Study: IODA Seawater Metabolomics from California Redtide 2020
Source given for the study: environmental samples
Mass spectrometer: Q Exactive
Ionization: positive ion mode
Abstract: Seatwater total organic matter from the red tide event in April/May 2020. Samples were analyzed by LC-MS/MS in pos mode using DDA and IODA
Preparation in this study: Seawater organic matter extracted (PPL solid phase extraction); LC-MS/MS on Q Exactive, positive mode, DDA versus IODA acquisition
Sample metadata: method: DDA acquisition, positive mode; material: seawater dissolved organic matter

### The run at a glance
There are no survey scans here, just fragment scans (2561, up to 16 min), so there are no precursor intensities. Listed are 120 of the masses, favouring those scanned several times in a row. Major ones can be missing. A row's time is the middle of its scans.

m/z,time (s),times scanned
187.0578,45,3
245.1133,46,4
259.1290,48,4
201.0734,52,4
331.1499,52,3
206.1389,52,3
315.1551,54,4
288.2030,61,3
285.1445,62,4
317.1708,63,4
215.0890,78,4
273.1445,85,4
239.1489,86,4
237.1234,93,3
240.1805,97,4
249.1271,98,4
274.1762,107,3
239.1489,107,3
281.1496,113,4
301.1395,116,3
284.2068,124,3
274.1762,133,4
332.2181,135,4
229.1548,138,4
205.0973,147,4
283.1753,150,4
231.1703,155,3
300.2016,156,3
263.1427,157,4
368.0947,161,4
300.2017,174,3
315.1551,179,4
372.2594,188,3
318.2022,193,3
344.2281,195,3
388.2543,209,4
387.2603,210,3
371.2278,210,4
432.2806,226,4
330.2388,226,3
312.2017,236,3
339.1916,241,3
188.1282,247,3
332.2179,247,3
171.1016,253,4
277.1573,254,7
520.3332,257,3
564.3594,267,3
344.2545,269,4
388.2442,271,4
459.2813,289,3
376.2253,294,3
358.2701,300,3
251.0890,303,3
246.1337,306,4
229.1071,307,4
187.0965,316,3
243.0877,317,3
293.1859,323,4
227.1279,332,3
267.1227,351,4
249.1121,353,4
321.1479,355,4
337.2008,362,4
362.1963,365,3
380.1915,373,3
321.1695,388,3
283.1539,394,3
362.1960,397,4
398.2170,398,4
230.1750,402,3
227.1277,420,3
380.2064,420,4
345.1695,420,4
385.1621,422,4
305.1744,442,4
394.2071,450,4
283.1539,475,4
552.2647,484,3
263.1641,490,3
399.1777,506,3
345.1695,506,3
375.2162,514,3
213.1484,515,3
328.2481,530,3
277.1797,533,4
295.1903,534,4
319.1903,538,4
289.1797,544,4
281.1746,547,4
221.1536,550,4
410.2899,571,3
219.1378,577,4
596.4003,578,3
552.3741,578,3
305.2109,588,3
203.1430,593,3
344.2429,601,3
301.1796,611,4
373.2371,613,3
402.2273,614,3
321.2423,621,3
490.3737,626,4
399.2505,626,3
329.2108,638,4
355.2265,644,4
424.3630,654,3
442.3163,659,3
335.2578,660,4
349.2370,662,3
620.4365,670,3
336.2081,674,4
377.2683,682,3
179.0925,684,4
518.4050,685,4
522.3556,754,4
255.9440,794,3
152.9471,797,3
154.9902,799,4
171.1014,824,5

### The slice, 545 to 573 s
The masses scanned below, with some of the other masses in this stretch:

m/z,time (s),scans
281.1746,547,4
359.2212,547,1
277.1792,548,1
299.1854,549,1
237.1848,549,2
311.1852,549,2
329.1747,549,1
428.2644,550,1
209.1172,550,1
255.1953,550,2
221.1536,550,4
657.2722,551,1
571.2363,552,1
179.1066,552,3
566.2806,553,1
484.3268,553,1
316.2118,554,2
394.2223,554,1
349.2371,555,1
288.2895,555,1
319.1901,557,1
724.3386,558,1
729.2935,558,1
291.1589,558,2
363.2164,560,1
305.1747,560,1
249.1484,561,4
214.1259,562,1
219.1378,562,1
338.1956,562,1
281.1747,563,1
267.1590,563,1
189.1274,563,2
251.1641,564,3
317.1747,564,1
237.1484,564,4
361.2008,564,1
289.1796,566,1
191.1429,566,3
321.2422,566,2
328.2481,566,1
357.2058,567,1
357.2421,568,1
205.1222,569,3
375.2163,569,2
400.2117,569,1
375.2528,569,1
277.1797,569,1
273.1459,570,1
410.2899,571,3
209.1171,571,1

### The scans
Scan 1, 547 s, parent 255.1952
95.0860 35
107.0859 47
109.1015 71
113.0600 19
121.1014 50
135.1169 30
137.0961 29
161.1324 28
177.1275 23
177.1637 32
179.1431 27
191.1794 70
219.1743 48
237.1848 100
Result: Ion formula C15H27O3+; adduct and structure open.
Annotated peaks:
237.1848 C15H25O2+ (H2O lost)
219.1743 C15H23O+ (2 H2O lost)
191.1794 C14H23+ (CH2O2 + H2O lost)
179.1431 C12H19O+ (C3H8O2 lost)
177.1637 C13H21+ (C2H6O3 lost)
177.1275 C12H17O+
161.1324 C12H17+
137.0961 C9H13O+
135.1169 C10H15+
113.0600 C6H9O2+
109.1015 C8H13+
107.0859 C8H11+
95.0860 C7H11+

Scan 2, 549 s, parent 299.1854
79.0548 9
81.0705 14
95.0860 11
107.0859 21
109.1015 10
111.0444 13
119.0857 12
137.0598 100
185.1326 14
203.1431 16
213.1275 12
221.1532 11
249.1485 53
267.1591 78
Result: Ion formula C16H27O5+; adduct and structure open.
Annotated peaks:
267.1591 C15H23O4+ (CH4O lost)
249.1485 C15H21O3+
221.1532 C14H21O2+ (C2H6O3 lost)
213.1275 C15H17O+
203.1431 C14H19O+
185.1326 C14H17+
137.0598 C8H9O2+
119.0857 C9H11+
111.0444 C6H7O2+
109.1015 C8H13+
107.0859 C8H11+
95.0860 C7H11+
81.0705 C6H9+
79.0548 C6H7+

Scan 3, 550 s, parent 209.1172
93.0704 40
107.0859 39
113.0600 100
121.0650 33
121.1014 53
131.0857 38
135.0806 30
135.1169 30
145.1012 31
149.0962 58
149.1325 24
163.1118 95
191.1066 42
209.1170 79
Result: Ion formula C12H17O3+; adduct and structure open.
Annotated peaks:
209.1170 C12H17O3+ precursor
191.1066 C12H15O2+ (H2O lost)
163.1118 C11H15O+ (CH2O2 lost)
149.0962 C10H13O+ (C2H4O2 lost)
135.1169 C10H15+ (C2H2O3 lost)
121.0650 C8H9O+ (C4H8O2 lost)
113.0600 C6H9O2+ (C6H8O lost)
107.0859 C8H11+
93.0704 C7H9+

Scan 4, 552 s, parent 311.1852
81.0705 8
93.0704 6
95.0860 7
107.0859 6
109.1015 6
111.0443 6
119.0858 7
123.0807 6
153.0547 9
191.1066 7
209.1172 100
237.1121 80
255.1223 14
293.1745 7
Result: Ion formula probably C17H27O5+.
Annotated peaks:
293.1745 C17H25O4+ (H2O lost)
255.1223 C13H19O5+ (C4H8 lost)
237.1121 C13H17O4+ (C4H10O lost)
209.1172 C12H17O3+
191.1066 C12H15O2+
153.0547 C8H9O3+
119.0858 C9H11+
111.0443 C6H7O2+
109.1015 C8H13+
107.0859 C8H11+
95.0860 C7H11+
93.0704 C7H9+
81.0705 C6H9+

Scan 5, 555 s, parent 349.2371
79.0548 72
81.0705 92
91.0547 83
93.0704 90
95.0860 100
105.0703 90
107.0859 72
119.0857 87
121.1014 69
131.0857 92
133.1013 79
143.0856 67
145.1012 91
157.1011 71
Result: Level 3: related to the [M+H]+ ion of 7-hydroxy-1,4a-dimethyl-9-oxo-7-propan-2-yl-2,3,4,4b,5,6,10,10a-octahydrophenanthrene-1-carboxylic acid, CC(C)C1(O)C=C2C(=O)CC3C(C)(C(=O)O)CCCC3(C)C2CC1, with +CH2 (+14.0157 Da). Likely C21H32O4, observed as [M+H]+. The formula is firmer than the structure.
Annotated peaks:
157.1011 C12H13+
143.0856 C11H11+
119.0857 C9H11+
107.0859 C8H11+
105.0703 C8H9+
95.0860 C7H11+
93.0704 C7H9+
91.0547 C7H7+
81.0705 C6H9+
79.0548 C6H7+

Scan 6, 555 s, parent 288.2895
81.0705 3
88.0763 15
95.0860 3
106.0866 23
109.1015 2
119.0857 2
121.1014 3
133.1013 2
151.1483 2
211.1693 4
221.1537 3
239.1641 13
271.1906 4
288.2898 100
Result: Ion formula C17H38NO2+; adduct and structure open.
Annotated peaks:
288.2898 C17H38NO2+ precursor
151.1483 C11H19+
109.1015 C8H13+
106.0866 C4H12NO2+
95.0860 C7H11+
88.0763 C4H10NO+
81.0705 C6H9+

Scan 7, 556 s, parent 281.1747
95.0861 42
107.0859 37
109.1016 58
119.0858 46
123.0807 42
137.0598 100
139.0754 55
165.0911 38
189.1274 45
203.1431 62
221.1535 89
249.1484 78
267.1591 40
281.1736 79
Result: Ion formula C16H25O4+; adduct and structure open.
Annotated peaks:
281.1736 C16H25O4+ precursor
267.1591 C15H23O4+ (CH2 lost)
249.1484 C15H21O3+ (CH4O lost)
221.1535 C14H21O2+ (C2H4O2 lost)
203.1431 C14H19O+ (C2H6O3 lost)
189.1274 C13H17O+ (C3H8O3 lost)
165.0911 C10H13O2+
139.0754 C8H11O2+
137.0598 C8H9O2+
119.0858 C9H11+
109.1016 C8H13+
107.0859 C8H11+
95.0861 C7H11+

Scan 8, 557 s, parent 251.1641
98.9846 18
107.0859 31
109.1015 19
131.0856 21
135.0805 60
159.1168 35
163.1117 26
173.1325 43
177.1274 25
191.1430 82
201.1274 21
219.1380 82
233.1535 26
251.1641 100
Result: C15H23O3+; most likely C15H22O3 as [M+H]+. No structure assigned.
Annotated peaks:
251.1641 C15H23O3+ precursor
233.1535 C15H21O2+ (H2O lost)
219.1380 C14H19O2+ (CH4O lost)
201.1274 C14H17O+
191.1430 C13H19O+ (C2H4O2 lost)
177.1274 C12H17O+ (C3H6O2 lost)
173.1325 C13H17+ (C2H6O3 lost)
163.1117 C11H15O+ (C4H8O2 lost)
159.1168 C12H15+ (C3H8O3 lost)
109.1015 C8H13+
107.0859 C8H11+

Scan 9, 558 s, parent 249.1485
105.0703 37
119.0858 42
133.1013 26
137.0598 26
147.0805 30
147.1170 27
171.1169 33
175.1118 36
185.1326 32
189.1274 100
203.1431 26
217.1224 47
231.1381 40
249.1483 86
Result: Ion formula C15H21O3+; adduct and structure open.
Annotated peaks:
249.1483 C15H21O3+ precursor
231.1381 C15H19O2+ (H2O lost)
217.1224 C14H17O2+ (CH4O lost)
203.1431 C14H19O+ (CH2O2 lost)
189.1274 C13H17O+ (C2H4O2 lost)
185.1326 C14H17+ (CH2O2 + H2O lost)
175.1118 C12H15O+ (C3H6O2 lost)
171.1169 C13H15+ (C2H6O3 lost)
147.1170 C11H15+
147.0805 C10H11O+
137.0598 C8H9O2+
119.0858 C9H11+
105.0703 C8H9+

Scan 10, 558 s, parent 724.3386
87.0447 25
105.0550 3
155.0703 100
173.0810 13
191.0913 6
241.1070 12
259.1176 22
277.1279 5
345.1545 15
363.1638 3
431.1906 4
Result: C32H54NO17+; most likely C32H50O17 as [M+NH4]+. No structure assigned. Likely class: Carboxylic acids and derivatives.
Annotated peaks:
345.1545 C16H25O8+
277.1279 C12H21O7+
259.1176 C12H19O6+
241.1070 C12H17O5+
191.0913 C8H15O5+
173.0810 C8H13O4+
155.0703 C8H11O3+
87.0447 C4H7O2+
Ranked candidates for C32H50O17 [M+NH4]+:
CC(O)CC(=O)OC(C)CC(=O)OC(C)CC(=O)OC(C)CC(=O)OC(C)CC(=O)OC(C)CC(=O)OC(C)CC(=O)OC(C)CC(=O)O (in silico) (24%)
not listed (76%)

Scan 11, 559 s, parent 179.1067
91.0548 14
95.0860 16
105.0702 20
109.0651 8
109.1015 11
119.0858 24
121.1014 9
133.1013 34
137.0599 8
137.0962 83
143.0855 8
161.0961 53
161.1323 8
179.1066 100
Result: Ion formula C11H15O2+; adduct and structure open.
Annotated peaks:
179.1066 C11H15O2+ precursor
161.0961 C11H13O+ (H2O lost)
143.0855 C11H11+ (2 H2O lost)
137.0962 C9H13O+ (C2H2O lost)
137.0599 C8H9O2+ (C3H6 lost)
119.0858 C9H11+ (C2H4O2 lost)
109.1015 C8H13+ (C3H2O2 lost)
109.0651 C7H9O+ (C4H6O lost)
105.0702 C8H9+ (C3H6O2 lost)
95.0860 C7H11+ (C4H4O2 lost)
91.0548 C7H7+ (C4H8O2 lost)

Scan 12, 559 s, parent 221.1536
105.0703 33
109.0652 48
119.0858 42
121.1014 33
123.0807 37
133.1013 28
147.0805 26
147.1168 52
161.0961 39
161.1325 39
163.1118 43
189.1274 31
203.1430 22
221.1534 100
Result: Ion formula C14H21O2+; adduct and structure open.
Annotated peaks:
221.1534 C14H21O2+ precursor
203.1430 C14H19O+ (H2O lost)
189.1274 C13H17O+ (CH4O lost)
163.1118 C11H15O+ (C3H6O lost)
161.1325 C12H17+ (C2H4O2 lost)
161.0961 C11H13O+ (C3H8O lost)
147.1168 C11H15+ (C3H6O2 lost)
147.0805 C10H11O+ (C4H10O lost)
119.0858 C9H11+
109.0652 C7H9O+
105.0703 C8H9+

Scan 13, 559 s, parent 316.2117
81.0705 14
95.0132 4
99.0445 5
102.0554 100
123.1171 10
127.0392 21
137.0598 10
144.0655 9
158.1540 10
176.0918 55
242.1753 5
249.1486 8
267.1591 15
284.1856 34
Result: C16H30NO5+; most likely C16H29NO5 as [M+H]+. No structure assigned.
Annotated peaks:
284.1856 C15H26NO4+ (CH4O lost)
267.1591 C15H23O4+
249.1486 C15H21O3+
242.1753 C13H24NO3+ (C3H6O2 lost)
176.0918 C7H14NO4+
158.1540 C9H20NO+
144.0655 C6H10NO3+
137.0598 C8H9O2+
127.0392 C6H7O3+
123.1171 C9H15+
102.0554 C4H8NO2+
99.0445 C5H7O2+
95.0132 C5H3O2+
81.0705 C6H9+

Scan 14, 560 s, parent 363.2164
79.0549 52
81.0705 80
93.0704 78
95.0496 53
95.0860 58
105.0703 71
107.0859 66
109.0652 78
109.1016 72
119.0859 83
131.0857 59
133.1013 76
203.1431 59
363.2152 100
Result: C21H31O5+; most likely C21H30O5 as [M+H]+. No structure assigned.
Annotated peaks:
363.2152 C21H31O5+ precursor
203.1431 C14H19O+
119.0859 C9H11+
109.1016 C8H13+
109.0652 C7H9O+
107.0859 C8H11+
105.0703 C8H9+
95.0860 C7H11+
95.0496 C6H7O+
93.0704 C7H9+
81.0705 C6H9+
79.0549 C6H7+

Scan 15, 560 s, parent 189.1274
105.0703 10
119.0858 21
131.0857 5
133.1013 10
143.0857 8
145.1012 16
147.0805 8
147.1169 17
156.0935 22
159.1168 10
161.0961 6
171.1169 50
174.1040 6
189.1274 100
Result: Ion formula C13H17O+; adduct and structure open.
Annotated peaks:
189.1274 C13H17O+ precursor
174.1040 C12H14O+•
171.1169 C13H15+ (H2O lost)
161.0961 C11H13O+ (C2H4 lost)
159.1168 C12H15+ (CH2O lost)
156.0935 C12H12+•
147.1169 C11H15+ (C2H2O lost)
147.0805 C10H11O+ (C3H6 lost)
143.0857 C11H11+ (C2H6O lost)
119.0858 C9H11+ (C4H6O lost)
105.0703 C8H9+ (C5H8O lost)

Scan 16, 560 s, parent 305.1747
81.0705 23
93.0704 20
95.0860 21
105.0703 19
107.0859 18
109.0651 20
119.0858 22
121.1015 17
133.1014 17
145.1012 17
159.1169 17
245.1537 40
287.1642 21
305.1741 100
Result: Level 3: related to the [M+H]+ ion of parthenolide, C=C1C(=O)OC2C1CCC(C)=CCCC1(C)OC21, with +C3H4O (+56.0262 Da). That gives C18H24O4 ([M+H]+). Treat the relationship as a lead only.
Annotated peaks:
305.1741 C18H25O4+ precursor
287.1642 C18H23O3+ (H2O lost)
245.1537 C16H21O2+ (C2H4O2 lost)
159.1169 C12H15+
119.0858 C9H11+
109.0651 C7H9O+
107.0859 C8H11+
105.0703 C8H9+
95.0860 C7H11+
93.0704 C7H9+
81.0705 C6H9+

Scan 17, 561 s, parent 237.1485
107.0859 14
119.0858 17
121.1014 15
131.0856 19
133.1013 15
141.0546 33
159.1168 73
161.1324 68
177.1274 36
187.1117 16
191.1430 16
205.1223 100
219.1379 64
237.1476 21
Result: C14H21O3+; most likely C14H20O3 as [M+H]+. No structure assigned.
Annotated peaks:
237.1476 C14H21O3+ precursor
219.1379 C14H19O2+ (H2O lost)
205.1223 C13H17O2+ (CH4O lost)
191.1430 C13H19O+ (CH2O2 lost)
187.1117 C13H15O+
177.1274 C12H17O+ (C2H4O2 lost)
161.1324 C12H17+ (C2H4O3 lost)
159.1168 C12H15+ (C2H6O3 lost)
141.0546 C7H9O3+ (C7H12 lost)
119.0858 C9H11+
107.0859 C8H11+

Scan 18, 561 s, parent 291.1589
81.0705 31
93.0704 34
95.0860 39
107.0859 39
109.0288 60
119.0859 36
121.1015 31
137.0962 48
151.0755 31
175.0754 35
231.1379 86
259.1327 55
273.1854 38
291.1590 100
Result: Ion formula C17H23O4+; adduct and structure open.
Annotated peaks:
291.1590 C17H23O4+ precursor
259.1327 C16H19O3+ (CH4O lost)
231.1379 C15H19O2+ (C2H4O2 lost)
175.0754 C11H11O2+
151.0755 C9H11O2+
137.0962 C9H13O+
119.0859 C9H11+
109.0288 C6H5O2+
107.0859 C8H11+
95.0860 C7H11+
93.0704 C7H9+
81.0705 C6H9+

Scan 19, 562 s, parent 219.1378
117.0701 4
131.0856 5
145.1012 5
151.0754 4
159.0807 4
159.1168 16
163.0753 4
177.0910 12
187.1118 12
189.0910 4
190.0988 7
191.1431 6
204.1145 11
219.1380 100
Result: Ion formula C14H19O2+; adduct and structure open.
Annotated peaks:
219.1380 C14H19O2+ precursor
204.1145 C13H16O2+•
191.1431 C13H19O+ (CO lost)
190.0988 C12H14O2+•
189.0910 C12H13O2+ (C2H6 lost)
187.1118 C13H15O+ (CH4O lost)
177.0910 C11H13O2+ (C3H6 lost)
163.0753 C10H11O2+ (C4H8 lost)
159.1168 C12H15+ (C2H4O2 lost)
159.0807 C11H11O+ (C3H8O lost)
151.0754 C9H11O2+ (C5H8 lost)
117.0701 C9H9+

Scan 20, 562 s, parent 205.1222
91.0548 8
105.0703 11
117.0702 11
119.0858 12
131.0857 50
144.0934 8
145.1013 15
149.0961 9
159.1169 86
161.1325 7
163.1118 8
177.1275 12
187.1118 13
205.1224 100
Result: Ion formula C13H17O2+; adduct and structure open.
Annotated peaks:
205.1224 C13H17O2+ precursor
187.1118 C13H15O+ (H2O lost)
177.1275 C12H17O+ (CO lost)
163.1118 C11H15O+ (C2H2O lost)
161.1325 C12H17+ (CO2 lost)
159.1169 C12H15+ (CH2O2 lost)
149.0961 C10H13O+ (C3H4O lost)
119.0858 C9H11+ (C4H6O2 lost)
117.0702 C9H9+ (C4H8O2 lost)
105.0703 C8H9+
91.0548 C7H7+

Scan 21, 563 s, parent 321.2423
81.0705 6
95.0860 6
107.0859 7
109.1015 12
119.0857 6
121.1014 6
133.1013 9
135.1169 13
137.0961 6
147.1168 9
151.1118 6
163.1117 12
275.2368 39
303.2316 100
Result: C20H33O3+; most likely C20H32O3 as [M+H]+. No structure assigned.
Annotated peaks:
303.2316 C20H31O2+ (H2O lost)
275.2368 C19H31O+ (CH2O2 lost)
163.1117 C11H15O+
151.1118 C10H15O+
147.1168 C11H15+
137.0961 C9H13O+
135.1169 C10H15+
119.0857 C9H11+
109.1015 C8H13+
107.0859 C8H11+
95.0860 C7H11+
81.0705 C6H9+
Ranked candidates for C20H32O3 [M+H]+:
12,15-Epoxy-13,14-dimethyloctadeca-12,14,16-trienoic acid, CC=Cc1oc(CCCCCCCCCCC(=O)O)c(C)c1C (37%)
6-Oxocativic acid, CC1=CC(=O)C2C(C)(C)CCCC2(C)C1CCC(C)CC(=O)O (6%)
not listed (57%)

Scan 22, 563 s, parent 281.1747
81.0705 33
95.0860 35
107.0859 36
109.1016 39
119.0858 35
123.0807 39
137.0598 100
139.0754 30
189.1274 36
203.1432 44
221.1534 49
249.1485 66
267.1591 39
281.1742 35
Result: Ion formula C16H25O4+; adduct and structure open.
Annotated peaks:
281.1742 C16H25O4+ precursor
267.1591 C15H23O4+ (CH2 lost)
249.1485 C15H21O3+ (CH4O lost)
221.1534 C14H21O2+ (C2H4O2 lost)
203.1432 C14H19O+ (C2H6O3 lost)
189.1274 C13H17O+ (C3H8O3 lost)
139.0754 C8H11O2+
137.0598 C8H9O2+
119.0858 C9H11+
109.1016 C8H13+
107.0859 C8H11+
95.0860 C7H11+
81.0705 C6H9+

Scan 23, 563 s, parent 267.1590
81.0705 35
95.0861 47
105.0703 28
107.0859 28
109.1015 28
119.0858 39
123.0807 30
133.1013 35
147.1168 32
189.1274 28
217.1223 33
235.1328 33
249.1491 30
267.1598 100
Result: Ion formula C15H23O4+; adduct and structure open.
Annotated peaks:
267.1598 C15H23O4+ precursor
249.1491 C15H21O3+ (H2O lost)
235.1328 C14H19O3+ (CH4O lost)
217.1223 C14H17O2+
189.1274 C13H17O+ (C2H6O3 lost)
147.1168 C11H15+
119.0858 C9H11+
109.1015 C8H13+
107.0859 C8H11+
105.0703 C8H9+
95.0861 C7H11+
81.0705 C6H9+

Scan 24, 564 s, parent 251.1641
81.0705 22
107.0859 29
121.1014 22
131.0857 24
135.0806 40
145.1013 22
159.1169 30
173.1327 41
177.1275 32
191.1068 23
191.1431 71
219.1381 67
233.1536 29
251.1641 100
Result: C15H23O3+; most likely C15H22O3 as [M+H]+. No structure assigned.
Annotated peaks:
251.1641 C15H23O3+ precursor
233.1536 C15H21O2+ (H2O lost)
219.1381 C14H19O2+ (CH4O lost)
191.1431 C13H19O+ (C2H4O2 lost)
191.1068 C12H15O2+ (C3H8O lost)
177.1275 C12H17O+ (C3H6O2 lost)
173.1327 C13H17+ (C2H6O3 lost)
159.1169 C12H15+ (C3H8O3 lost)
107.0859 C8H11+
81.0705 C6H9+

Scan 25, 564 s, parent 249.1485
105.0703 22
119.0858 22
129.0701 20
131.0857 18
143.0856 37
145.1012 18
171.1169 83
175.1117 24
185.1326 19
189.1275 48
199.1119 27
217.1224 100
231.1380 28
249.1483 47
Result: Ion formula C15H21O3+; adduct and structure open.
Annotated peaks:
249.1483 C15H21O3+ precursor
231.1380 C15H19O2+ (H2O lost)
217.1224 C14H17O2+ (CH4O lost)
199.1119 C14H15O+
189.1275 C13H17O+ (C2H4O2 lost)
185.1326 C14H17+ (CH2O2 + H2O lost)
175.1117 C12H15O+ (C3H6O2 lost)
171.1169 C13H15+ (C2H6O3 lost)
143.0856 C11H11+
129.0701 C10H9+
119.0858 C9H11+
105.0703 C8H9+

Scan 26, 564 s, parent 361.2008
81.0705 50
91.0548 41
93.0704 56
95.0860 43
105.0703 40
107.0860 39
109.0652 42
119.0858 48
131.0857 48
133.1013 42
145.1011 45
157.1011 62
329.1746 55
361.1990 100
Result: [M+H]+ of C21H28O5. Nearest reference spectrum Cortisone, CC12CCC(=O)C=C1CCC1C2C(=O)CC2(C)C1CCC2(O)C(=O)CO; the fit is partial, so an isomer is as likely.
Annotated peaks:
361.1990 C21H29O5+ precursor
157.1011 C12H13+
119.0858 C9H11+
109.0652 C7H9O+
107.0860 C8H11+
105.0703 C8H9+
95.0860 C7H11+
93.0704 C7H9+
91.0548 C7H7+
81.0705 C6H9+

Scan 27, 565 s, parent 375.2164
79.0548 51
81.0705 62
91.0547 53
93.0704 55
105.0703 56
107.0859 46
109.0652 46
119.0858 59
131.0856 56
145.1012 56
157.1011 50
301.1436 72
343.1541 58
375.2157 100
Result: Ion formula C22H31O5+; adduct and structure open.
Annotated peaks:
375.2157 C22H31O5+ precursor
301.1436 C18H21O4+ (C4H10O lost)
157.1011 C12H13+
119.0858 C9H11+
109.0652 C7H9O+
107.0859 C8H11+
105.0703 C8H9+
93.0704 C7H9+
91.0547 C7H7+
81.0705 C6H9+
79.0548 C6H7+

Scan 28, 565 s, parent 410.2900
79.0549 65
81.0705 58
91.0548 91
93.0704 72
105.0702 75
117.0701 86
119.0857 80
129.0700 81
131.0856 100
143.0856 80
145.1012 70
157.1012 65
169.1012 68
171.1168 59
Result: Ion formula C23H40NO5+; adduct and structure open.
Annotated peaks:
171.1168 C13H15+
169.1012 C13H13+
157.1012 C12H13+
143.0856 C11H11+
129.0700 C10H9+
119.0857 C9H11+
117.0701 C9H9+
105.0702 C8H9+
93.0704 C7H9+
91.0548 C7H7+
81.0705 C6H9+
79.0549 C6H7+

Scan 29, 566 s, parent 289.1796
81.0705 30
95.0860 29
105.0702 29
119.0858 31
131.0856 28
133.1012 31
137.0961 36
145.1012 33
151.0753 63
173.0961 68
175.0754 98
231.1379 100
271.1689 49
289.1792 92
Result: Ion formula C18H25O3+; adduct and structure open.
Annotated peaks:
289.1792 C18H25O3+ precursor
271.1689 C18H23O2+ (H2O lost)
231.1379 C15H19O2+ (C3H6O lost)
175.0754 C11H11O2+
173.0961 C12H13O+
151.0753 C9H11O2+
137.0961 C9H13O+
119.0858 C9H11+
105.0702 C8H9+
95.0860 C7H11+
81.0705 C6H9+

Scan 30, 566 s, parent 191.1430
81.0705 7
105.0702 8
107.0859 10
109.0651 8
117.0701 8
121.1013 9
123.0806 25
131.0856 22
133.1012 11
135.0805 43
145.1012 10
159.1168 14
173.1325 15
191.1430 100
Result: Ion formula C13H19O+; adduct and structure open.
Annotated peaks:
191.1430 C13H19O+ precursor
173.1325 C13H17+ (H2O lost)
159.1168 C12H15+ (CH4O lost)
117.0701 C9H9+ (C4H10O lost)
109.0651 C7H9O+ (C6H10 lost)
107.0859 C8H11+ (C5H8O lost)
105.0702 C8H9+ (C5H10O lost)
81.0705 C6H9+

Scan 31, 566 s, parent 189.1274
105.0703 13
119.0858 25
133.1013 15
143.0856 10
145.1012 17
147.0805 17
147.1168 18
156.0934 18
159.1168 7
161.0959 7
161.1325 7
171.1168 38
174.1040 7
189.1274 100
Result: Ion formula C13H17O+; adduct and structure open.
Annotated peaks:
189.1274 C13H17O+ precursor
174.1040 C12H14O+•
171.1168 C13H15+ (H2O lost)
161.1325 C12H17+ (CO lost)
161.0959 C11H13O+ (C2H4 lost)
159.1168 C12H15+ (CH2O lost)
156.0934 C12H12+•
147.1168 C11H15+ (C2H2O lost)
147.0805 C10H11O+ (C3H6 lost)
143.0856 C11H11+ (C2H6O lost)
119.0858 C9H11+ (C4H6O lost)
105.0703 C8H9+ (C5H8O lost)

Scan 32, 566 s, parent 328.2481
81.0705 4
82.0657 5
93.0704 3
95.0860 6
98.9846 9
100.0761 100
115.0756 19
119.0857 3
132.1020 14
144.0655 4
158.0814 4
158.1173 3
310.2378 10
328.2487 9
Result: Ion formula C18H34NO4+; adduct and structure open.
Annotated peaks:
328.2487 C18H34NO4+ precursor
310.2378 C18H32NO3+ (H2O lost)
132.1020 C6H14NO2+
115.0756 C6H11O2+
100.0761 C5H10NO+
95.0860 C7H11+
82.0657 C5H8N+
81.0705 C6H9+

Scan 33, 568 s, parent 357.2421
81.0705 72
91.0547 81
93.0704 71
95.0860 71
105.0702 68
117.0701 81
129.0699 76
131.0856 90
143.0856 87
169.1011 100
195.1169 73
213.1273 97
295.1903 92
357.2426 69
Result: Ion formula C23H33O3+; adduct and structure open.
Annotated peaks:
357.2426 C23H33O3+ precursor
213.1273 C15H17O+
195.1169 C15H15+
169.1011 C13H13+
143.0856 C11H11+
129.0699 C10H9+
117.0701 C9H9+
105.0702 C8H9+
95.0860 C7H11+
93.0704 C7H9+
91.0547 C7H7+
81.0705 C6H9+

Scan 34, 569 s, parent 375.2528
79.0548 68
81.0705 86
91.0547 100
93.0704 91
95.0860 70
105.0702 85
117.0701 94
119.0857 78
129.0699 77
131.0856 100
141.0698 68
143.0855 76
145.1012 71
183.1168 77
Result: C23H35O4+; most likely C23H34O4 as [M+H]+. No structure assigned.
Annotated peaks:
183.1168 C14H15+
143.0855 C11H11+
141.0698 C11H9+
129.0699 C10H9+
119.0857 C9H11+
117.0701 C9H9+
105.0702 C8H9+
95.0860 C7H11+
93.0704 C7H9+
91.0547 C7H7+
81.0705 C6H9+
79.0548 C6H7+

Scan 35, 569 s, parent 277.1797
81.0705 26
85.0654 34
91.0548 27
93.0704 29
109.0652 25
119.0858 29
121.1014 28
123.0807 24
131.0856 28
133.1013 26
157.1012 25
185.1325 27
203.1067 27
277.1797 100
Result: Ion formula C17H25O3+; adduct and structure open.
Annotated peaks:
277.1797 C17H25O3+ precursor
203.1067 C13H15O2+ (C4H10O lost)
185.1325 C14H17+ (C3H8O3 lost)
157.1012 C12H13+
119.0858 C9H11+
109.0652 C7H9O+
93.0704 C7H9+
91.0548 C7H7+
85.0654 C5H9O+
81.0705 C6H9+

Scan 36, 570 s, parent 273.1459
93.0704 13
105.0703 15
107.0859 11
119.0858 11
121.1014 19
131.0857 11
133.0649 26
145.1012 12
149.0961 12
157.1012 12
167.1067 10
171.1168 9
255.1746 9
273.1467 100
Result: C15H22NaO3+; most likely C15H22O3 as [M+Na]+. No structure assigned.
Annotated peaks:
273.1467 C15H22NaO3+ precursor
171.1168 C13H15+
167.1067 C10H15O2+
157.1012 C12H13+
149.0961 C10H13O+
133.0649 C9H9O+
119.0858 C9H11+
107.0859 C8H11+
105.0703 C8H9+
93.0704 C7H9+

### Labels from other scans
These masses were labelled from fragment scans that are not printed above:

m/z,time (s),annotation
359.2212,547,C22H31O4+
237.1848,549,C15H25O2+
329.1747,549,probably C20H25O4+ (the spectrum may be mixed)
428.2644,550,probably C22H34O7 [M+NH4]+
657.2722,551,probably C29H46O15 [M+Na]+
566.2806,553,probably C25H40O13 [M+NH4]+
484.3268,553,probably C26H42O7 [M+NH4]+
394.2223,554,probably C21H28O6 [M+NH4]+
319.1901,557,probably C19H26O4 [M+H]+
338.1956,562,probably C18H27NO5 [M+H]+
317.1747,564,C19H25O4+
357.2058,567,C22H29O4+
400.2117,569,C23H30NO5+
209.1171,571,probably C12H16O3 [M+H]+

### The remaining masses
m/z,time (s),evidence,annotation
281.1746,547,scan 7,C16H25O4+
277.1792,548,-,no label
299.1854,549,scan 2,C16H27O5+
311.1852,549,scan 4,tentatively C17H27O5+
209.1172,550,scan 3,C12H17O3+
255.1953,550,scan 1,C15H27O3+
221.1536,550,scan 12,C14H21O2+
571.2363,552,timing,probably [M+Na]+ of the molecule that gives 566.2806 (C25H40O13)
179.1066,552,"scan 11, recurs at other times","C11H15O2+ (perhaps background, or a peak's tail)"
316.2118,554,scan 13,probably C16H29NO5 [M+H]+
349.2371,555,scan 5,probably C21H32O4 [M+H]+
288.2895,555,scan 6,C17H38NO2+
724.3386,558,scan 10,probably C32H50O17 [M+NH4]+
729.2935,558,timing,probably [M+Na]+ of the molecule that gives 724.3386 (C32H50O17)
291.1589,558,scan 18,C17H23O4+
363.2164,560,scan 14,probably C21H30O5 [M+H]+
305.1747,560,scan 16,probably C18H24O4 [M+H]+
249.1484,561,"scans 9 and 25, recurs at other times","C15H21O3+ (perhaps background, or a peak's tail)"
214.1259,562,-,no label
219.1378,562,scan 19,C14H19O2+
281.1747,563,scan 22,C16H25O4+
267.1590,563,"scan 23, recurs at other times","C15H23O4+ (perhaps background, or a peak's tail)"
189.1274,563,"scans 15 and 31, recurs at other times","C13H17O+ (perhaps background, or a peak's tail)"
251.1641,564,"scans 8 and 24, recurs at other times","probably C15H22O3 [M+H]+ (perhaps background, or a peak's tail)"
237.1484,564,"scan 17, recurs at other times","probably C14H20O3 [M+H]+ (perhaps background, or a peak's tail)"
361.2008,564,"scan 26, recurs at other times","tentatively Cortisone or an isomer, C21H28O5 [M+H]+ (perhaps background, or a peak's tail)"
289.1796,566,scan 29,C18H25O3+
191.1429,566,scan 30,C13H19O+
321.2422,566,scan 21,probably C20H32O3 [M+H]+
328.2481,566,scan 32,C18H34NO4+
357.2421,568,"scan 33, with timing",probably [M+H-H2O]+ of the molecule that gives 375.2528 (C23H34O4)
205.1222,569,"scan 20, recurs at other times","C13H17O2+ (perhaps background, or a peak's tail)"
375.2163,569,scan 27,C22H31O5+
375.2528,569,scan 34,probably C23H34O4 [M+H]+
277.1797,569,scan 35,C17H25O3+
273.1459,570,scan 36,probably C15H22O3 [M+Na]+
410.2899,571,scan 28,C23H40NO5+

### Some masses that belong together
- At 553 s, 2 masses probably come from one molecule, C25H40O13: 566.2806 [M+NH4]+ and 571.2363 [M+Na]+.
- At 558 s, 2 masses probably come from one molecule, C32H50O17: 724.3386 [M+NH4]+ and 729.2935 [M+Na]+.
- At 569 s, 2 masses probably come from one molecule, C23H34O4: 375.2528 [M+H]+ and 357.2421 [M+H-H2O]+.